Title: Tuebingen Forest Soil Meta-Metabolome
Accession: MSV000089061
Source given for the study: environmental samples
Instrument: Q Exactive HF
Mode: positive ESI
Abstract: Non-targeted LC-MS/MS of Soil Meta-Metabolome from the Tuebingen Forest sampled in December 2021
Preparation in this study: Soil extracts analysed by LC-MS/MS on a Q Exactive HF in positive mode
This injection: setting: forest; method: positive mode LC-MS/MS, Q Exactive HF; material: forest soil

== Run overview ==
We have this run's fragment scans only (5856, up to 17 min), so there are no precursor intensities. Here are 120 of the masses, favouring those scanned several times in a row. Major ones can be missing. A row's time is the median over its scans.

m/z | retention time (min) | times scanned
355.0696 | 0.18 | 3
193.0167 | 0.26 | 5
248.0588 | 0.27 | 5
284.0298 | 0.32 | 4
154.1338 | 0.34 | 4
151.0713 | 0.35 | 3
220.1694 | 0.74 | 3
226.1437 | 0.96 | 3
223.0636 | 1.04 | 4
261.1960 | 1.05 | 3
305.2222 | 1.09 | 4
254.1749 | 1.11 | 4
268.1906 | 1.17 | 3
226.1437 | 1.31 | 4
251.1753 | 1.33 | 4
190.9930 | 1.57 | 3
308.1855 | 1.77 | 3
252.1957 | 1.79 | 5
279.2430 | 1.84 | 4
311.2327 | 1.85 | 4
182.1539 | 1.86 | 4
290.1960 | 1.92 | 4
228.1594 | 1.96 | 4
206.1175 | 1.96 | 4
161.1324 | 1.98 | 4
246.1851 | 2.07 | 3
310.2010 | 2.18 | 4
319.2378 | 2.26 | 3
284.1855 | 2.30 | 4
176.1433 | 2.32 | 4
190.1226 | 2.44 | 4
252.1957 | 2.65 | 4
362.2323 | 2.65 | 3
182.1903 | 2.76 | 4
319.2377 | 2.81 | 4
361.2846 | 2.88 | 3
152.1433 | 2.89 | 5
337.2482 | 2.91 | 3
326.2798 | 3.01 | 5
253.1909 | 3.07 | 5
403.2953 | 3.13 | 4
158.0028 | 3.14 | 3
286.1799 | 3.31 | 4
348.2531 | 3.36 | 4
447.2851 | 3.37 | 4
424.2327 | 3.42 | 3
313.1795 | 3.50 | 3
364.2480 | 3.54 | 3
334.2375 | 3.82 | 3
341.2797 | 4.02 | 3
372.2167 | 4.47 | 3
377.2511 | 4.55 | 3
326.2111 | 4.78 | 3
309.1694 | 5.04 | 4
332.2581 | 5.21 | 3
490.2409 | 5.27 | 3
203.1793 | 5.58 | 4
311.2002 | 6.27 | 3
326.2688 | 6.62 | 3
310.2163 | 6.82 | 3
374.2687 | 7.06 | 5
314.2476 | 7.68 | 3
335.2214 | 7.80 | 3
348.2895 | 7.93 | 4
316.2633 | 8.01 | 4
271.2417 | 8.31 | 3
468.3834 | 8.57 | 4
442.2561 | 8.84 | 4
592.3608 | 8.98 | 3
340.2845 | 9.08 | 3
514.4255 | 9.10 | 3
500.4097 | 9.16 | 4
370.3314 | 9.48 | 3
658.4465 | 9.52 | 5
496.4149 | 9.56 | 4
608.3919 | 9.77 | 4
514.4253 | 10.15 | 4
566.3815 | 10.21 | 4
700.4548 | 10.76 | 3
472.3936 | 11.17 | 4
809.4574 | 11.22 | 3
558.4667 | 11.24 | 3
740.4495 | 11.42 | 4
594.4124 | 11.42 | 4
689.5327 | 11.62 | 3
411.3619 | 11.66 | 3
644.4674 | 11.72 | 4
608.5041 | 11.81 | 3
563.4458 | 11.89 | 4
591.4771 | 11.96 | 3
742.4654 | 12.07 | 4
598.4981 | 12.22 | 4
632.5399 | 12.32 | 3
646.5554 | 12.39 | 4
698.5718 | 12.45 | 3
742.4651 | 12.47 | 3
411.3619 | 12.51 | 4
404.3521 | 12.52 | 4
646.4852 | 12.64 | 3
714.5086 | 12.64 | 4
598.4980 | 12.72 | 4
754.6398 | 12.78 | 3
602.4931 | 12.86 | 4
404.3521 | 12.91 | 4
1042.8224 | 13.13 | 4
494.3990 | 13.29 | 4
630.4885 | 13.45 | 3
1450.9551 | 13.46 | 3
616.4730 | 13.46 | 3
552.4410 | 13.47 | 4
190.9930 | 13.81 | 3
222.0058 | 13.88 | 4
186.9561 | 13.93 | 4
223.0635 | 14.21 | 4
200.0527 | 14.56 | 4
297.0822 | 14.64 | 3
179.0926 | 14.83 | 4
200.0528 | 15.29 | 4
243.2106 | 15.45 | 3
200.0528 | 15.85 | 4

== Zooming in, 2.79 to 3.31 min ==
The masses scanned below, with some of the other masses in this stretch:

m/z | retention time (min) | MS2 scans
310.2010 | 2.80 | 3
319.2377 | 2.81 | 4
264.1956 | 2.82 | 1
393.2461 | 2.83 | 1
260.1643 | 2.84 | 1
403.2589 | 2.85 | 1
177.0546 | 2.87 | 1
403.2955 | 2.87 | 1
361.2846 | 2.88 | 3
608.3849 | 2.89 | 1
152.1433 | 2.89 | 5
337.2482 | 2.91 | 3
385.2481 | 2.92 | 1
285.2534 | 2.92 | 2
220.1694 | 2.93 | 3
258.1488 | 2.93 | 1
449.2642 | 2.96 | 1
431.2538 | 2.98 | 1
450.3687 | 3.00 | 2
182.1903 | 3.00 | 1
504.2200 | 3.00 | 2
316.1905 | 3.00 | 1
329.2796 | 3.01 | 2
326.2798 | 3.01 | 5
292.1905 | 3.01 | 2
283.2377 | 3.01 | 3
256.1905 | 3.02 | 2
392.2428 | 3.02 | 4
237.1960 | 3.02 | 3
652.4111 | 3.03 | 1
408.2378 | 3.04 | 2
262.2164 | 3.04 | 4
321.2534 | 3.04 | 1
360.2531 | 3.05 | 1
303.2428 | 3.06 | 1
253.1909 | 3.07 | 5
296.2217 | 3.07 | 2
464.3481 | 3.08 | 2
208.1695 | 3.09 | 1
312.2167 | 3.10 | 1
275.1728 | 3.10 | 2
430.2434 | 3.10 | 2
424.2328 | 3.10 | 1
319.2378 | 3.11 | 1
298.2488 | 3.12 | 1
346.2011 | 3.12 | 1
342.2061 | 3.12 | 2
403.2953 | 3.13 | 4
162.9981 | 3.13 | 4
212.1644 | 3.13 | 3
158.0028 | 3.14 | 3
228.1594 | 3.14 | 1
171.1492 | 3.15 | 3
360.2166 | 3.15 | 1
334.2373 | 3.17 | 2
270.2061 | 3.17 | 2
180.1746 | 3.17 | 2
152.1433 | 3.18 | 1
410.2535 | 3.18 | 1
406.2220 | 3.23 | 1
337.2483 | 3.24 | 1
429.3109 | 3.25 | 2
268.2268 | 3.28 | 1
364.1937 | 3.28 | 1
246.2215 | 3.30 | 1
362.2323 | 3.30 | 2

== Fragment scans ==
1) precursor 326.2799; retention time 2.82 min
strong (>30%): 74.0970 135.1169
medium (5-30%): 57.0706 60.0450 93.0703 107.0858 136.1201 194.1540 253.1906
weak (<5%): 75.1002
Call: Small ions: 107.0858 C8H11+, 93.0703 C7H9+. No formula scored well. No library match.

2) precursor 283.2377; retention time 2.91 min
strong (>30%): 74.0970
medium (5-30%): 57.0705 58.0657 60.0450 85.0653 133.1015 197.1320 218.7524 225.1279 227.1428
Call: Small ions: 85.0653 C5H9O+. No formula scored well. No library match.

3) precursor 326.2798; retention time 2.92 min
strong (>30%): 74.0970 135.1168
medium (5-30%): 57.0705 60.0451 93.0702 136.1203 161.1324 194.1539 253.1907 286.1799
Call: Small ions: 93.0702 C7H9+. No formula scored well. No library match.

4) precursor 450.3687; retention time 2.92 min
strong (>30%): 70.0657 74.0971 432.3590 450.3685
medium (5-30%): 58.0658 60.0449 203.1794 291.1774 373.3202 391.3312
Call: Best ion formula, uncertain: C26H48N3O3+.
Peak formulas, by exact mass: 58.0658: C3H8N+ | 60.0449: C2H6NO+ | 70.0657: C4H8N+ | 74.0971: C4H12N+ | 203.1794: C15H23+ | 391.3312: C24H43N2O2+ | 432.3590: C26H46N3O2+ | 450.3685: C26H48N3O3+ precursor

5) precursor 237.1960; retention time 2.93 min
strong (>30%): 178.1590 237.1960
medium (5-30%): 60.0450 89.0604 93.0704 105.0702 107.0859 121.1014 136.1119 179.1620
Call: Best ion formula, uncertain: C14H25N2O+. This scan alone may not settle the call.
Peak formulas, by exact mass: 60.0450: C2H6NO+ | 93.0704: C7H9+ | 105.0702: C8H9+ | 107.0859: C8H11+ | 136.1119: C9H14N+ | 178.1590: C12H20N+ | 237.1960: C14H25N2O+ precursor

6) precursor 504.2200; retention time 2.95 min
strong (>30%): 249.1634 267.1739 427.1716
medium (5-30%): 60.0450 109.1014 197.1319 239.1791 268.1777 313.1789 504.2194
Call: Small ions: 109.1014 C8H13+. No formula scored well. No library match.

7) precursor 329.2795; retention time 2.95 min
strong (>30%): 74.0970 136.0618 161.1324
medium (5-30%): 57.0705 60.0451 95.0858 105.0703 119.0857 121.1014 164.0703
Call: Small ions: 119.0857 C9H11+, 105.0703 C8H9+, 95.0858 C7H11+. No formula scored well. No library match.

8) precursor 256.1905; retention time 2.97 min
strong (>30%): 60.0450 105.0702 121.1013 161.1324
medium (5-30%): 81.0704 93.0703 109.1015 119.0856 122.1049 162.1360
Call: Composition C14H26NO3+; not identified further.
Peak formulas, by exact mass: 81.0704: C6H9+ | 93.0703: C7H9+ | 105.0702: C8H9+ | 109.1015: C8H13+ | 119.0856: C9H11+

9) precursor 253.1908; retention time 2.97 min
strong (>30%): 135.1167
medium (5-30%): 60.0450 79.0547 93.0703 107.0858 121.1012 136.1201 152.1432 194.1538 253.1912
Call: Best ion formula, uncertain: C14H25N2O2+.
Peak formulas, by exact mass: 60.0450: C2H6NO+ | 79.0547: C6H7+ | 93.0703: C7H9+ | 107.0858: C8H11+ | 152.1432: C10H18N+ | 194.1538: C12H20NO+ | 253.1912: C14H25N2O2+ precursor

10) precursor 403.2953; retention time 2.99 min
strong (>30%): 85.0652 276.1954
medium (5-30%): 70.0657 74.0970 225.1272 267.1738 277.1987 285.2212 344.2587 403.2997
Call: Small ions: 85.0652 C5H9O+, 74.0970 C4H12N+. Tentative formulas, best first: C24H39N2O3+, score 0.47. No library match.

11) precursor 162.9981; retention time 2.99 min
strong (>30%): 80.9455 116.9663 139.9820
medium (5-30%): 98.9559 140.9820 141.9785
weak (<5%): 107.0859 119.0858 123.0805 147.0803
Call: Likely inorganic or metal-containing ion.

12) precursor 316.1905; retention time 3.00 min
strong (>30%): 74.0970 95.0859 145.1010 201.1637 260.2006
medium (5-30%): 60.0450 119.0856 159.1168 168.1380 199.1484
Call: C19H26NO3+; most likely C19H25NO3 as [M+H]+. No structure assigned.
Peak formulas, by exact mass: 60.0450: C2H6NO+ | 74.0970: C4H12N+ | 95.0859: C7H11+ | 119.0856: C9H11+ | 168.1380: C10H18NO+ | 199.1484: C15H19+ | 201.1637: C15H21+ | 260.2006: C17H26NO+

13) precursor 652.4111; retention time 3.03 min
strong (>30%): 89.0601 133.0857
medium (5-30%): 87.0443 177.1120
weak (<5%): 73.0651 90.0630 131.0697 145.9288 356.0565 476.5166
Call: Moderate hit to HO-PEG14-OH, OCCOCCOCCOCCOCCOCCOCCOCCOCCOCCOCCOCCOCCOCCO; C28H58O15 as [M+NH4]+. The formula is firmer than the structure.
Peak formulas, by exact mass: 73.0651: C4H9O+ | 87.0443: C4H7O2+ | 89.0601: C4H9O2+ | 131.0697: C6H11O3+ | 177.1120: C8H17O4+

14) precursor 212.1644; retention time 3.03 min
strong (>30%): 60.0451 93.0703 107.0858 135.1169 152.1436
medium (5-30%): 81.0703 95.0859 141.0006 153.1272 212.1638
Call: Composition C12H22NO2+; not identified further.
Peak formulas, by exact mass: 60.0451: C2H6NO+ | 81.0703: C6H9+ | 93.0703: C7H9+ | 95.0859: C7H11+ | 107.0858: C8H11+ | 152.1436: C10H18N+ | 153.1272: C10H17O+ | 212.1638: C12H22NO2+ precursor

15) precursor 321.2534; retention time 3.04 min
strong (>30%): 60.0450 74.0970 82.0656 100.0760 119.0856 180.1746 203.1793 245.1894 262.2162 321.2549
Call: Best ion formula, uncertain: C19H33N2O2+.
Peak formulas, by exact mass: 60.0450: C2H6NO+ | 74.0970: C4H12N+ | 82.0656: C5H8N+ | 100.0760: C5H10NO+ | 119.0856: C9H11+ | 180.1746: C12H22N+ | 203.1793: C15H23+ | 245.1894: C17H25O+ | 262.2162: C17H28NO+ | 321.2549: C19H33N2O2+ precursor

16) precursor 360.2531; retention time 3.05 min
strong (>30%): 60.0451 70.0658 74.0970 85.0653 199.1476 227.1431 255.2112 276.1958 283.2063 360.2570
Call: C22H34NO3+; most likely C22H33NO3 as [M+H]+. No structure assigned.
Peak formulas, by exact mass: 60.0451: C2H6NO+ | 70.0658: C4H8N+ | 74.0970: C4H12N+ | 85.0653: C5H9O+ | 199.1476: C15H19+ | 227.1431: C16H19O+ | 255.2112: C19H27+ | 276.1958: C17H26NO2+ | 283.2063: C20H27O+ | 360.2570: C22H34NO3+ precursor

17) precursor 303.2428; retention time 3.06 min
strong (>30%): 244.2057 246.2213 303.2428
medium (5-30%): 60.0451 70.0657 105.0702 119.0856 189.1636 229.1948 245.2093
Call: Composition C19H31N2O+; not identified further. Another ion of the same compound would help confirm this.
Peak formulas, by exact mass: 60.0451: C2H6NO+ | 70.0657: C4H8N+ | 105.0702: C8H9+ | 119.0856: C9H11+ | 189.1636: C14H21+ | 229.1948: C17H25+ | 244.2057: C17H26N+ | 246.2213: C17H28N+ | 303.2428: C19H31N2O+ precursor

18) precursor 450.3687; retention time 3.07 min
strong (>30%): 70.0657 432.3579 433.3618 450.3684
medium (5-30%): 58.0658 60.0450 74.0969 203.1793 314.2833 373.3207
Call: Best ion formula, uncertain: C26H48N3O3+.
Peak formulas, by exact mass: 58.0658: C3H8N+ | 60.0450: C2H6NO+ | 70.0657: C4H8N+ | 74.0969: C4H12N+ | 203.1793: C15H23+ | 373.3207: C24H41N2O+ | 432.3579: C26H46N3O2+ | 450.3684: C26H48N3O3+ precursor

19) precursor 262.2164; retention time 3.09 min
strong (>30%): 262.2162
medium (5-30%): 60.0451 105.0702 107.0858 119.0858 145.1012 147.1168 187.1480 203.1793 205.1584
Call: Composition C17H28NO+; not identified further.
Peak formulas, by exact mass: 60.0451: C2H6NO+ | 105.0702: C8H9+ | 107.0858: C8H11+ | 119.0858: C9H11+ | 187.1480: C14H19+ | 203.1793: C15H23+ | 205.1584: C14H21O+ | 262.2162: C17H28NO+ precursor

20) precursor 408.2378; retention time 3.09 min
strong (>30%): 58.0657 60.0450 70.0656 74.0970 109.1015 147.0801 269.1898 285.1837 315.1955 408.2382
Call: Composition C22H34NO6+; not identified further.
Peak formulas, by exact mass: 58.0657: C3H8N+ | 60.0450: C2H6NO+ | 70.0656: C4H8N+ | 74.0970: C4H12N+ | 109.1015: C8H13+ | 147.0801: C10H11O+ | 269.1898: C19H25O+ | 315.1955: C20H27O3+ | 408.2382: C22H34NO6+ precursor

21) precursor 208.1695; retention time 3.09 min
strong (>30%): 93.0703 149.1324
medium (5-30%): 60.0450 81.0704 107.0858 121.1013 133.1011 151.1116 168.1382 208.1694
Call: C13H22NO+; most likely C13H21NO as [M+H]+. No structure assigned.
Peak formulas, by exact mass: 60.0450: C2H6NO+ | 81.0704: C6H9+ | 93.0703: C7H9+ | 107.0858: C8H11+ | 151.1116: C10H15O+ | 168.1382: C10H18NO+ | 208.1694: C13H22NO+ precursor

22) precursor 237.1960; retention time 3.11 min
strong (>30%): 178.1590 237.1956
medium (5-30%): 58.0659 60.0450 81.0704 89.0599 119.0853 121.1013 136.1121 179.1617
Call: Best ion formula, uncertain: C14H25N2O+.
Peak formulas, by exact mass: 58.0659: C3H8N+ | 60.0450: C2H6NO+ | 81.0704: C6H9+ | 119.0853: C9H11+ | 136.1121: C9H14N+ | 178.1590: C12H20N+ | 237.1956: C14H25N2O+ precursor

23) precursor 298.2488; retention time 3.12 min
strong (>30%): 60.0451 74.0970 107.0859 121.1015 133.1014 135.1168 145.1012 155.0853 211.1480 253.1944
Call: Small ions: 107.0859 C8H11+. No formula scored well. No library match.

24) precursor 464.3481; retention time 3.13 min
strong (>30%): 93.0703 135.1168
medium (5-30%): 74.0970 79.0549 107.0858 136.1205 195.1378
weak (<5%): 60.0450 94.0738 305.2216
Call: Tentative formulas, best first: C26H46N3O4+, score 0.67. If right, neutral C26H45N3O4, [M+H]+. Assuming C26H46N3O4+: peaks explained: 195.1378 C12H19O2+, 107.0858 C8H11+, 93.0703 C7H9+, 79.0549 C6H7+, 74.0970 C4H12N+, 60.0450 C2H6NO+. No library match.

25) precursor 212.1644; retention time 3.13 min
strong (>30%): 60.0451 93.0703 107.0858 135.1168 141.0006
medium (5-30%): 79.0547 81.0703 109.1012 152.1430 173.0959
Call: Composition C12H22NO2+; not identified further.
Peak formulas, by exact mass: 60.0451: C2H6NO+ | 79.0547: C6H7+ | 81.0703: C6H9+ | 93.0703: C7H9+ | 107.0858: C8H11+ | 109.1012: C8H13+ | 152.1430: C10H18N+

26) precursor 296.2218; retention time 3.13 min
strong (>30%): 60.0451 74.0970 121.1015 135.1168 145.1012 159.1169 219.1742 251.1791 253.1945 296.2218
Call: Composition C17H30NO3+; not identified further.
Peak formulas, by exact mass: 219.1742: C15H23O+ | 296.2218: C17H30NO3+ precursor

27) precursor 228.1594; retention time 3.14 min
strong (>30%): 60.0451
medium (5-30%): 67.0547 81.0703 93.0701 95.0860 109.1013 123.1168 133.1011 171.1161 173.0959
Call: Best ion formula, uncertain: C12H22NO3+.
Peak formulas, by exact mass: 60.0451: C2H6NO+ | 67.0547: C5H7+ | 81.0703: C6H9+ | 93.0701: C7H9+ | 95.0860: C7H11+ | 109.1013: C8H13+

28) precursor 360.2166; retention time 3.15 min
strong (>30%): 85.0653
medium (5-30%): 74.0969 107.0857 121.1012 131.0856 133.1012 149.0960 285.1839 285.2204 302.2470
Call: Best ion formula, uncertain: C21H30NO4+.
Peak formulas, by exact mass: 74.0969: C4H12N+ | 85.0653: C5H9O+ | 107.0857: C8H11+ | 149.0960: C10H13O+

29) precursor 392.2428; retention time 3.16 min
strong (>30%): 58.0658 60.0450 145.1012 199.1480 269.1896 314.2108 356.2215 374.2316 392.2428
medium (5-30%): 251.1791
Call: Composition C22H34NO5+; not identified further.
Peak formulas, by exact mass: 58.0658: C3H8N+ | 60.0450: C2H6NO+ | 199.1480: C15H19+ | 251.1791: C19H23+ | 269.1896: C19H25O+ | 314.2108: C20H28NO2+ | 356.2215: C22H30NO3+ | 392.2428: C22H34NO5+ precursor

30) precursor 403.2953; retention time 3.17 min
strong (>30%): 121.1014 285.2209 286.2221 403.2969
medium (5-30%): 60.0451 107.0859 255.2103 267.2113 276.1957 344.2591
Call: Composition C24H39N2O3+; not identified further. Another ion of the same compound would help confirm this.
Peak formulas, by exact mass: 60.0451: C2H6NO+ | 107.0859: C8H11+ | 255.2103: C19H27+ | 267.2113: C20H27+ | 276.1957: C17H26NO2+ | 285.2209: C20H29O+ | 344.2591: C22H34NO2+ | 403.2969: C24H39N2O3+ precursor

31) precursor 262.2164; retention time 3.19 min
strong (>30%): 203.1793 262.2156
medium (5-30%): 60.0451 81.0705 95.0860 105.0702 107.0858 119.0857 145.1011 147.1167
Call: Composition C17H28NO+; not identified further.
Peak formulas, by exact mass: 60.0451: C2H6NO+ | 81.0705: C6H9+ | 95.0860: C7H11+ | 105.0702: C8H9+ | 107.0858: C8H11+ | 119.0857: C9H11+ | 203.1793: C15H23+ | 262.2156: C17H28NO+ precursor

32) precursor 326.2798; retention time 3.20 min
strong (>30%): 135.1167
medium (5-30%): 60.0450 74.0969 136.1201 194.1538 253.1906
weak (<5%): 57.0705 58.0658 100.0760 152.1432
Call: Tentative formulas, best first: C18H36N3O2+, score 0.75. If right, neutral C18H35N3O2, [M+H]+. Assuming C18H36N3O2+: peaks explained: 253.1906 C14H25N2O2+, 194.1538 C12H20NO+, 100.0760 C5H10NO+, 74.0969 C4H12N+, 60.0450 C2H6NO+, 58.0658 C3H8N+. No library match.

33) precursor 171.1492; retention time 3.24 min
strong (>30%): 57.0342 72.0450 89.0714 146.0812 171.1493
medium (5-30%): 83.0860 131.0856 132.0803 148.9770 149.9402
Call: C9H19N2O+; most likely C9H18N2O as [M+H]+. No structure assigned.
Peak formulas, by exact mass: 57.0342: C3H5O+ | 72.0450: C3H6NO+ | 83.0860: C6H11+ | 89.0714: C3H9N2O+ | 171.1493: C9H19N2O+ precursor

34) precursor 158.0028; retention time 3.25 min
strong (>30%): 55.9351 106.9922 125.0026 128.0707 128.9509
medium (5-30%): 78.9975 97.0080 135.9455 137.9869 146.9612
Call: No formula scored well. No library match.

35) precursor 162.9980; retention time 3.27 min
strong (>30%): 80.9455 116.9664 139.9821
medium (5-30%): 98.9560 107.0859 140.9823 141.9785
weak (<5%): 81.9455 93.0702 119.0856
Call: Likely inorganic or metal-containing ion.

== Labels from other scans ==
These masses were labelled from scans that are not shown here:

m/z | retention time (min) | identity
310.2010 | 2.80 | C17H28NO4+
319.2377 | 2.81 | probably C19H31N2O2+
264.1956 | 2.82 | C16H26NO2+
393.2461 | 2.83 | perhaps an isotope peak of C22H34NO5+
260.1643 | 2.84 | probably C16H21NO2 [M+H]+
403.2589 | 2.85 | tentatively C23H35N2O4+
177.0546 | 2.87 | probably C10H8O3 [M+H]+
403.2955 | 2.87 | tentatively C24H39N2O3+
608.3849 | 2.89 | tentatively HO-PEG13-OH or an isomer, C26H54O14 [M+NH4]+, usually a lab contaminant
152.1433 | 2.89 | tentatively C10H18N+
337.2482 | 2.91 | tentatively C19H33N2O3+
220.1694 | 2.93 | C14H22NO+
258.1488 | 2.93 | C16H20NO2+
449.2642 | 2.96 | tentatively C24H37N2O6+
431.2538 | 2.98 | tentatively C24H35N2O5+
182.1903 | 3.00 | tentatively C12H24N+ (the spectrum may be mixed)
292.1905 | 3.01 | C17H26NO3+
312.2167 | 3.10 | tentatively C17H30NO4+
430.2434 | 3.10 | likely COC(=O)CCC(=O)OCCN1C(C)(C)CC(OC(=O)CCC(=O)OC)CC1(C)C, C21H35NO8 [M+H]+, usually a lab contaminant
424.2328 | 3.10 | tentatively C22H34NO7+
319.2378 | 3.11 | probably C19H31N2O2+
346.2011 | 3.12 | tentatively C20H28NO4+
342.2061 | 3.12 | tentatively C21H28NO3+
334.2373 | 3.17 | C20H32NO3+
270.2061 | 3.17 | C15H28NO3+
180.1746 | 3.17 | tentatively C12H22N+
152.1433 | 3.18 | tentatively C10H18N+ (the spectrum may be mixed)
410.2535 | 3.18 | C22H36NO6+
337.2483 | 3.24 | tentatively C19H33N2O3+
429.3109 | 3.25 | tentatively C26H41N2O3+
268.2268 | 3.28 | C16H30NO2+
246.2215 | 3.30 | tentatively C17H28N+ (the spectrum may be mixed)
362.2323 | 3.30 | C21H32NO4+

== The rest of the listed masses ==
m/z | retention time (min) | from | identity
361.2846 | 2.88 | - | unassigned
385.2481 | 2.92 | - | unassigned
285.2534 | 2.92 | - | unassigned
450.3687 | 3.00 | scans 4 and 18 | tentatively C26H48N3O3+
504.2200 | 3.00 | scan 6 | unassigned
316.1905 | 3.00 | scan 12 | probably C19H25NO3 [M+H]+
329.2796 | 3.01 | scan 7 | unassigned
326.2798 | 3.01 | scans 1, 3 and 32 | unassigned
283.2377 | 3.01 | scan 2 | unassigned
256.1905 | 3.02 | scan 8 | C14H26NO3+
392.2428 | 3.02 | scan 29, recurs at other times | C22H34NO5+ (perhaps background, or a peak's tail)
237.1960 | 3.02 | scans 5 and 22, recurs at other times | tentatively C14H25N2O+ (perhaps background, or a peak's tail)
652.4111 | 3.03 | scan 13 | tentatively HO-PEG14-OH or an isomer, C28H58O15 [M+NH4]+, usually a lab contaminant
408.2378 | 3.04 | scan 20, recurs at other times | C22H34NO6+ (perhaps background, or a peak's tail)
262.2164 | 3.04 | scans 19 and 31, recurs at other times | C17H28NO+ (perhaps background, or a peak's tail)
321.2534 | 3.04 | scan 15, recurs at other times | tentatively C19H33N2O2+ (perhaps background, or a peak's tail)
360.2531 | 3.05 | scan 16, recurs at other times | probably C22H33NO3 [M+H]+ (perhaps background, or a peak's tail)
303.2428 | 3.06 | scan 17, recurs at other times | probably C19H31N2O+ (perhaps background, or a peak's tail)
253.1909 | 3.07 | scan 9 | tentatively C14H25N2O2+
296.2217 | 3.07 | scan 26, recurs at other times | C17H30NO3+ (perhaps background, or a peak's tail)
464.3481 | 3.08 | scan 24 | unassigned
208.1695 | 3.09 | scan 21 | probably C13H21NO [M+H]+
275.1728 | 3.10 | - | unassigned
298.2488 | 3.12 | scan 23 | unassigned
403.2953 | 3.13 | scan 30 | probably C24H39N2O3+
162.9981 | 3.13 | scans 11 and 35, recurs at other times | probably an inorganic or metal-containing ion (perhaps background, or a peak's tail)
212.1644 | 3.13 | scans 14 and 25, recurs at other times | C12H22NO2+ (perhaps background, or a peak's tail)
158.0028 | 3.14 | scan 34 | unassigned
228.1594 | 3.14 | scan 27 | tentatively C12H22NO3+
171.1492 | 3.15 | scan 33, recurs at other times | probably C9H18N2O [M+H]+ (perhaps background, or a peak's tail)
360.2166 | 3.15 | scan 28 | tentatively C21H30NO4+
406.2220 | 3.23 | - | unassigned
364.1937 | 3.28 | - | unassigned